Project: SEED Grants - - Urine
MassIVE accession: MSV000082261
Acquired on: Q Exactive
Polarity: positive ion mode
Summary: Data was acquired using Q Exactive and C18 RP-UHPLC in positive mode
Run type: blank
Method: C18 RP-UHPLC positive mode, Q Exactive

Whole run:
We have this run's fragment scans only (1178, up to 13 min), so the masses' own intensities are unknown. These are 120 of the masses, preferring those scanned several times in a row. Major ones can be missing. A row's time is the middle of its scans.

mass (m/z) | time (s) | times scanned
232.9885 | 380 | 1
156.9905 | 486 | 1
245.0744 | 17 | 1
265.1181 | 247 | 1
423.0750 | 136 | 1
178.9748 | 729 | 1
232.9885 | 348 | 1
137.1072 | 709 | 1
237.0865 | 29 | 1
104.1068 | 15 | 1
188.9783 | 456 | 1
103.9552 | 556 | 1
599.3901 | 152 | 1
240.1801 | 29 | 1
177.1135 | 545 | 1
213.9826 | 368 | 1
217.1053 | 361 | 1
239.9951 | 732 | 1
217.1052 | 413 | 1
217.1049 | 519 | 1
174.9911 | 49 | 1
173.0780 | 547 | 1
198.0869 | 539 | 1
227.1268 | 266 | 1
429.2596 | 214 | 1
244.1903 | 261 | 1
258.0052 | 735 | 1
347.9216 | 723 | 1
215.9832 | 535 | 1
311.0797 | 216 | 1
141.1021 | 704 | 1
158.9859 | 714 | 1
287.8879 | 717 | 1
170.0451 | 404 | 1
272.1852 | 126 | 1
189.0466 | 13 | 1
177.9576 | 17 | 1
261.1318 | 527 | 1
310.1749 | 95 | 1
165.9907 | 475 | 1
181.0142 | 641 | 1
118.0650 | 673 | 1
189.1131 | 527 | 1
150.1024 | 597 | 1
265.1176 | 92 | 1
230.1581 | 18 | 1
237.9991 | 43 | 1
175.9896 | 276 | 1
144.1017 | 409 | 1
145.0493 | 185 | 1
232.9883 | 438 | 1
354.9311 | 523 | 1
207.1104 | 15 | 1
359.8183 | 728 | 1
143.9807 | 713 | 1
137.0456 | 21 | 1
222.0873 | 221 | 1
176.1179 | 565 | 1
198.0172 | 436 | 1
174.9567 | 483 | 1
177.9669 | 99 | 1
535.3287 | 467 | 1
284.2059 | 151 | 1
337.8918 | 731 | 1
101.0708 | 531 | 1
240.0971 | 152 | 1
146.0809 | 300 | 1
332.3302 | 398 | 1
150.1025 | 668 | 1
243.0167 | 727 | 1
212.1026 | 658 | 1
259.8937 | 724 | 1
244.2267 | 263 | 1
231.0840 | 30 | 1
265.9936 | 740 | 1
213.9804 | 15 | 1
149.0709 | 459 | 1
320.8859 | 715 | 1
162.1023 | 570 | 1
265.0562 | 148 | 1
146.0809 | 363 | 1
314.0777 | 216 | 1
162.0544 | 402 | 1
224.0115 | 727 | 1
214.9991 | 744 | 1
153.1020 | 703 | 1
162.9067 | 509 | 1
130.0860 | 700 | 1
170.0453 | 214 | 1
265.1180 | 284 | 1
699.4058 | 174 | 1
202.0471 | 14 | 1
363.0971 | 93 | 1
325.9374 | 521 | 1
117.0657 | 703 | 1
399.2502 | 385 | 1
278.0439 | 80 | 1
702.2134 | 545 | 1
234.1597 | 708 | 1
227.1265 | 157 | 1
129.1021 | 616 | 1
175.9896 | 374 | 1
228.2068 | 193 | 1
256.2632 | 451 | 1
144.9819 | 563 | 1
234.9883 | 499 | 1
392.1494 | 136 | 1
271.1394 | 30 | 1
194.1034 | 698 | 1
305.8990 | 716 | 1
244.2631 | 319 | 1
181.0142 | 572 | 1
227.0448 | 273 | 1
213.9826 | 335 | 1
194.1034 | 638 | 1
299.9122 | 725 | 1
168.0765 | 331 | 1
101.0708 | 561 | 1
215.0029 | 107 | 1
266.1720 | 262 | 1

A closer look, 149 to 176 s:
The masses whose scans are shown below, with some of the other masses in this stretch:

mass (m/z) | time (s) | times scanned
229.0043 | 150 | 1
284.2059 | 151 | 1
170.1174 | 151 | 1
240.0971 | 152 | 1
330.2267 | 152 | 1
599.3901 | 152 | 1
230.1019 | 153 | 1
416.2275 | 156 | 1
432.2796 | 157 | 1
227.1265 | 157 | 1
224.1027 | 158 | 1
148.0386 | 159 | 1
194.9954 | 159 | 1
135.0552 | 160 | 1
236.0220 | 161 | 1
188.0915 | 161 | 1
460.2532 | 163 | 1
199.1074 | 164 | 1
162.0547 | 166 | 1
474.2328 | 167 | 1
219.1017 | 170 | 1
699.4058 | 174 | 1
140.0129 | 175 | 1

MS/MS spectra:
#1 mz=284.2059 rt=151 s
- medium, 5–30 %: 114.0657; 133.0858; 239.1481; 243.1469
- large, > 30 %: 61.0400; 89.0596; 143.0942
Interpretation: Tentative composition C12H30NO6+. This spectrum alone may not be enough to confirm it. Some main peaks are unassigned, so the spectrum may be mixed.

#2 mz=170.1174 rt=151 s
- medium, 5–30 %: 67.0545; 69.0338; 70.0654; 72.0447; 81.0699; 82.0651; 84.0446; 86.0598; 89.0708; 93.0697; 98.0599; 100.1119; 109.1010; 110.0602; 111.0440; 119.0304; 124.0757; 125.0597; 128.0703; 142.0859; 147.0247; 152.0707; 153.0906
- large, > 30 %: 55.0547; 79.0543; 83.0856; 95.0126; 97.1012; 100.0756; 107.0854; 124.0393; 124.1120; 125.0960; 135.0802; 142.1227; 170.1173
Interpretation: Composition C9H16NO2+; not identified further.
Peak assignments: 55.0547 C4H7+; 67.0545 C5H7+; 69.0338 C4H5O+; 70.0654 C4H8N+; 72.0447 C3H6NO+ loss of C6H10O; 79.0543 C6H7+ loss of C3H9NO2; 81.0699 C6H9+ loss of C3H7NO2; 82.0651 C5H8N+ loss of C4H8O2; 83.0856 C6H11+ loss of C3H5NO2; 84.0446 C4H6NO+ loss of C5H10O; 86.0598 C4H8NO+ loss of C5H8O; 93.0697 C7H9+ loss of C2H7NO2; 97.1012 C7H13+ loss of C2H3NO2; 98.0599 C5H8NO+ loss of C4H8O; 100.0756 C5H10NO+ loss of C4H6O; 100.1119 C6H14N+ loss of C3H2O2; 107.0854 C8H11+ loss of CH5NO2; 109.1010 C8H13+ loss of CH3NO2; 110.0602 C6H8NO+ loss of C3H8O; 111.0440 C6H7O2+ loss of C3H9N; 124.0757 C7H10NO+ loss of C2H6O; 124.1120 C8H14N+ loss of CH2O2; 125.0597 C7H9O2+ loss of C2H7N; 125.0960 C8H13O+ loss of CH3NO; 128.0703 C6H10NO2+ loss of C3H6; 135.0802 C9H11O+ loss of H2O + NH3; 142.0859 C7H12NO2+ loss of C2H4; 142.1227 C8H16NO+ loss of CO; 153.0906 C9H13O2+ loss of NH3; 170.1173 precursor

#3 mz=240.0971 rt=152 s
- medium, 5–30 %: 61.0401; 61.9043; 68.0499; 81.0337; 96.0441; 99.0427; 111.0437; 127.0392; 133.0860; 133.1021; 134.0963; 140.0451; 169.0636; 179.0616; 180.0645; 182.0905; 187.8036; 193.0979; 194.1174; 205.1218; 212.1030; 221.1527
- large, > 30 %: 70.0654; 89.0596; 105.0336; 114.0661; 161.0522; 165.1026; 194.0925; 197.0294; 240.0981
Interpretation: Tentative composition C10H14N3O4+.
Peak assignments: 68.0499 C4H6N+; 70.0654 C4H8N+; 81.0337 C5H5O+; 89.0596 C4H9O2+; 96.0441 C5H6NO+; 105.0336 C7H5O+; 111.0437 C6H7O2+; 114.0661 C4H8N3O+; 127.0392 C6H7O3+; 134.0963 C9H12N+; 140.0451 C5H6N3O2+; 165.1026 C9H13N2O+ loss of CHNO3; 180.0645 C9H10NO3+ loss of CH4N2O; 194.0925 C9H12N3O2+ loss of CH2O2; 212.1030 C9H14N3O3+ loss of CO; 240.0981 precursor

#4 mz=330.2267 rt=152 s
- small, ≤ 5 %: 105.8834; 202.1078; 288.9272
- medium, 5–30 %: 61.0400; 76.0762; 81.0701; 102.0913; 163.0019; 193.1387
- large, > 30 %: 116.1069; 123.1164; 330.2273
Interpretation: Likely formula C17H31NO5 ([M+H]+, ion C17H32NO5+). Class: Fatty Acyls.
Peak assignments: 76.0762 C3H10NO+; 81.0701 C6H9+; 102.0913 C5H12NO+; 116.1069 C6H14NO+; 123.1164 C9H15+; 202.1078 C9H16NO4+; 330.2273 precursor
Candidates for C17H31NO5 [M+H]+, with the chance of each: 0.09 COCCN1C(C)(C)CC(OC(=O)CCCC(=O)O)CC1(C)C (in silico); 0.06 COCCN1C(C)(C)CC(OC(=O)CCC(=O)OC)CC1(C)C (in silico); 0.85 something else

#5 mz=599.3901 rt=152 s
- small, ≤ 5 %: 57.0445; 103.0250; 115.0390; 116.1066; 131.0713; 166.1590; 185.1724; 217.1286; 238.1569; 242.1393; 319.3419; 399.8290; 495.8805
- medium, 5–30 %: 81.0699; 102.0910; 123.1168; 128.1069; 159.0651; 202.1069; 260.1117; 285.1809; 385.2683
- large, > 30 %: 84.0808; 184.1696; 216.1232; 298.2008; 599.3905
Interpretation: Tentative composition C31H55N2O9+.
Peak assignments: 81.0699 C6H9+; 84.0808 C5H10N+; 102.0910 C5H12NO+; 123.1168 C9H15+; 128.1069 C7H14NO+; 159.0651 C7H11O4+; 184.1696 C11H22NO+; 202.1069 C9H16NO4+; 216.1232 C10H18NO4+; 242.1393 C12H20NO4+; 260.1117 C11H18NO6+; 285.1809 C14H25N2O4+; 298.2008 C16H28NO4+; 385.2683 C20H37N2O5+; 599.3905 precursor

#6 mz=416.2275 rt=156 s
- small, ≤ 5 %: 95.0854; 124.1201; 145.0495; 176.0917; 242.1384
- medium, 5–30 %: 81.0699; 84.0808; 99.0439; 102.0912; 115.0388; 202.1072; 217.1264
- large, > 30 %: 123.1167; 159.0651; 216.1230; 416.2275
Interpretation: Composition C20H34NO8+; not identified further.
Peak assignments: 81.0699 C6H9+; 84.0808 C5H10N+; 99.0439 C5H7O2+; 102.0912 C5H12NO+; 115.0388 C5H7O3+; 123.1167 C9H15+; 145.0495 C6H9O4+; 159.0651 C7H11O4+; 176.0917 C7H14NO4+; 202.1072 C9H16NO4+; 216.1230 C10H18NO4+; 242.1384 C12H20NO4+; 416.2275 precursor

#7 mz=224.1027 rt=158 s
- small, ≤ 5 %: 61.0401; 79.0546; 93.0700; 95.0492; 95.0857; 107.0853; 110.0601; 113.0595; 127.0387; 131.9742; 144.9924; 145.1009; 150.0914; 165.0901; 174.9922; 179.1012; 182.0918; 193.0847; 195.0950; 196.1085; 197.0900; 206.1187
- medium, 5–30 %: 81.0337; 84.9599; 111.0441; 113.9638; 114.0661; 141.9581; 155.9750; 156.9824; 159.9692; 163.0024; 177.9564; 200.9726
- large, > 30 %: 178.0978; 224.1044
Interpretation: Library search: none. Candidate ion formulas, none certain: C10H14N3O3+ 0.76. If right, neutral C10H13N3O3, [M+H]+. Assuming C10H14N3O3+: fragment formulas: 196.1085 C9H14N3O2+, 178.0978 C9H12N3O+, 114.0661 C4H8N3O+, 111.0441 C6H7O2+, 81.0337 C5H5O+. Neutral losses: CH2O2 to 178.0978.

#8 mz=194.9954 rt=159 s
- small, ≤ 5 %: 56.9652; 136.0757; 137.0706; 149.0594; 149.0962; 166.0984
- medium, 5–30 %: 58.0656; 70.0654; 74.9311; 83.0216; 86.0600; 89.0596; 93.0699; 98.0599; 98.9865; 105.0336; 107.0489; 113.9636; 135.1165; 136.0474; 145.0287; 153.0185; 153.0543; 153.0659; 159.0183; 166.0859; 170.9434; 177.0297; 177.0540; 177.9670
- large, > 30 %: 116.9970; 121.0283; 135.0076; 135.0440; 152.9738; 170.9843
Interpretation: Reads as calcium adduct ion (CaC2H8N4O2Cl+).

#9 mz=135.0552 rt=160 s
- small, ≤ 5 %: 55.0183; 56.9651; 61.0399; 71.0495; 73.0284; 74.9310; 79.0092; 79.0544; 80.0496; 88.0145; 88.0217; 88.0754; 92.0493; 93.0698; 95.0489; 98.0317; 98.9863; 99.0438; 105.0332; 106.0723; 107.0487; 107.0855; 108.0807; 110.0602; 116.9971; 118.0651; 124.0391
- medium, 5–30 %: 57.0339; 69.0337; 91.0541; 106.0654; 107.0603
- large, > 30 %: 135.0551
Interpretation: Composition C7H7N2O+; not identified further.

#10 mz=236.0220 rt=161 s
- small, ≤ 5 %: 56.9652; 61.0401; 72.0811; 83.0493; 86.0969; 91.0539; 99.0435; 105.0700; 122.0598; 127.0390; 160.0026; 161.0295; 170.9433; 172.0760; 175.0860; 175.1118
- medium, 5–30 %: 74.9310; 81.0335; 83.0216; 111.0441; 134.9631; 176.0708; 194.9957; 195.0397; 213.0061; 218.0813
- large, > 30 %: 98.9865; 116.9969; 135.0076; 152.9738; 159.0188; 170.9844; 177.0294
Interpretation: Reads as calcium adduct ion (CaC7H8N4O3+).

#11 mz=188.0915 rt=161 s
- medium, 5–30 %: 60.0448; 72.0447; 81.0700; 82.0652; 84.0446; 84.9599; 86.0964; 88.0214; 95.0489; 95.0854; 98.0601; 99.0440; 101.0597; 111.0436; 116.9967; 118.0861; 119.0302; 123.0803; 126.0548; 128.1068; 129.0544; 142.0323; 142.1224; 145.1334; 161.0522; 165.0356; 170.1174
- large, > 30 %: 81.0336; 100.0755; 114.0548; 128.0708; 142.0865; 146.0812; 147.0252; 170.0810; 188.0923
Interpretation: Likely formula C8H13NO4 ([M+H]+, ion C8H14NO4+).
Peak assignments: 60.0448 C2H6NO+; 72.0447 C3H6NO+; 81.0336 C5H5O+; 81.0700 C6H9+; 82.0652 C5H8N+; 84.0446 C4H6NO+; 86.0964 C5H12N+; 95.0489 C6H7O+ loss of C2H7NO3; 95.0854 C7H11+ loss of CH3NO4; 98.0601 C5H8NO+ loss of C3H6O3; 99.0440 C5H7O2+ loss of C3H7NO2; 100.0755 C5H10NO+ loss of C3H4O3; 101.0597 C5H9O2+ loss of C3H5NO2; 111.0436 C6H7O2+ loss of C2H7NO2; 114.0548 C5H8NO2+ loss of C3H6O2; 118.0861 C5H12NO2+ loss of C3H2O2; 126.0548 C6H8NO2+ loss of C2H6O2; 128.0708 C6H10NO2+ loss of C2H4O2; 129.0544 C6H9O3+ loss of C2H5NO; 142.0865 C7H12NO2+ loss of CH2O2; 146.0812 C6H12NO3+ loss of C2H2O; 170.0810 C8H12NO3+ loss of H2O; 188.0923 precursor

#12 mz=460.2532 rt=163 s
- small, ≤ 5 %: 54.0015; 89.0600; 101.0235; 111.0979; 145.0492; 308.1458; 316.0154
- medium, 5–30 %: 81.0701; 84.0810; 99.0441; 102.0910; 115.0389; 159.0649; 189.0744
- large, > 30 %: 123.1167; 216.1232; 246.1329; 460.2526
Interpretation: Likely formula C22H37NO9 ([M+H]+, ion C22H38NO9+).
Peak assignments: 81.0701 C6H9+; 84.0810 C5H10N+; 99.0441 C5H7O2+; 101.0235 C4H5O3+; 102.0910 C5H12NO+; 115.0389 C5H7O3+; 123.1167 C9H15+; 159.0649 C7H11O4+; 216.1232 C10H18NO4+; 246.1329 C11H20NO5+; 460.2526 precursor
Candidates for C22H37NO9 [M+H]+, with the chance of each: 0.20 COC(=O)CCC(=O)OC1CC(C)(C)N(CCOC(=O)CCC(=O)OCCO)C(C)(C)C1 (in silico); 0.80 something else

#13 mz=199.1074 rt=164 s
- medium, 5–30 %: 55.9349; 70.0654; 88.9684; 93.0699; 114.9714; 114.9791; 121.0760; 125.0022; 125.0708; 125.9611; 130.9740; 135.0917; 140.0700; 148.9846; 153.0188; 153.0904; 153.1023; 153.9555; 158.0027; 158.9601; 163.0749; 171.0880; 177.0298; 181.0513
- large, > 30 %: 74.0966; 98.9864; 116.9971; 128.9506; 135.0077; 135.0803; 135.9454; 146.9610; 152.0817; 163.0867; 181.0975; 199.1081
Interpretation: Composition C9H15N2O3+; not identified further. This ion alone may not settle the call. Some main peaks are unassigned, so the spectrum may be mixed.

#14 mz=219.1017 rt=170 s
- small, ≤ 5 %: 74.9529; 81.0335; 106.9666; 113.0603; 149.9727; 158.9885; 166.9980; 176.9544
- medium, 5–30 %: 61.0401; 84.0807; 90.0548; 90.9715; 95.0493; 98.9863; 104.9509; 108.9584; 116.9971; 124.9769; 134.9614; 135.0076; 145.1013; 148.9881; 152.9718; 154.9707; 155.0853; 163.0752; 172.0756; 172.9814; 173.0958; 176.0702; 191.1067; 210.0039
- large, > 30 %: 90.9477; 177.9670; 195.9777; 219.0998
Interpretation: Tentative composition C13H15O3+. Some main peaks are unassigned, so the spectrum may be mixed.

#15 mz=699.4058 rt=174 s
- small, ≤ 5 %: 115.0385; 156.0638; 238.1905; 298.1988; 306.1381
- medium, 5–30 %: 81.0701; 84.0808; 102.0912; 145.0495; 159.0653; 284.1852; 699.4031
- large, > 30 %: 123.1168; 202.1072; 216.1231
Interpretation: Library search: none. No formula scored well. Small ions: 159.0653 C7H11O4+, 145.0495 C6H9O4+, 123.1168 C9H15+, 102.0912 C5H12NO+, 84.0808 C5H10N+, 81.0701 C6H9+.

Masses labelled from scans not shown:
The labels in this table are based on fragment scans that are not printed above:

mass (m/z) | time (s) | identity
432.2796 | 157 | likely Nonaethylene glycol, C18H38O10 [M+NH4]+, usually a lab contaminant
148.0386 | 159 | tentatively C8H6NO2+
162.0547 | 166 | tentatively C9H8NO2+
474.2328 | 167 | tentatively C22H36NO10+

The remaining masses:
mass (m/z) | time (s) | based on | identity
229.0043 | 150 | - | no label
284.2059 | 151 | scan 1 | tentatively C12H30NO6+ (the spectrum may be mixed)
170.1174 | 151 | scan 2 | C9H16NO2+
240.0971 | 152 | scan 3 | tentatively C10H14N3O4+
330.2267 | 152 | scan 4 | probably C17H31NO5 [M+H]+
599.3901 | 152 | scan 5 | tentatively C31H55N2O9+
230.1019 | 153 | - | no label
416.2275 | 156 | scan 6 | C20H34NO8+
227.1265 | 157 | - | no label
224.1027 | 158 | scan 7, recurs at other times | no label (perhaps background, or a peak's tail)
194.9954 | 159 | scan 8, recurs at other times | probably a calcium adduct ion (perhaps background, or a peak's tail)
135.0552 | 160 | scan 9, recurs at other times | probably C7H7N2O+ (perhaps background, or a peak's tail)
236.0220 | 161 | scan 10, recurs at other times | probably a calcium adduct ion (perhaps background, or a peak's tail)
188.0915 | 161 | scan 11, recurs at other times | probably C8H13NO4 [M+H]+ (perhaps background, or a peak's tail)
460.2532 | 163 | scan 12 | probably C22H37NO9 [M+H]+
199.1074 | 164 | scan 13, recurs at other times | probably C9H15N2O3+ (the spectrum may be mixed) (perhaps background, or a peak's tail)
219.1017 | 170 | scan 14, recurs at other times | tentatively C13H15O3+ (the spectrum may be mixed) (perhaps background, or a peak's tail)
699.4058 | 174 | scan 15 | no label
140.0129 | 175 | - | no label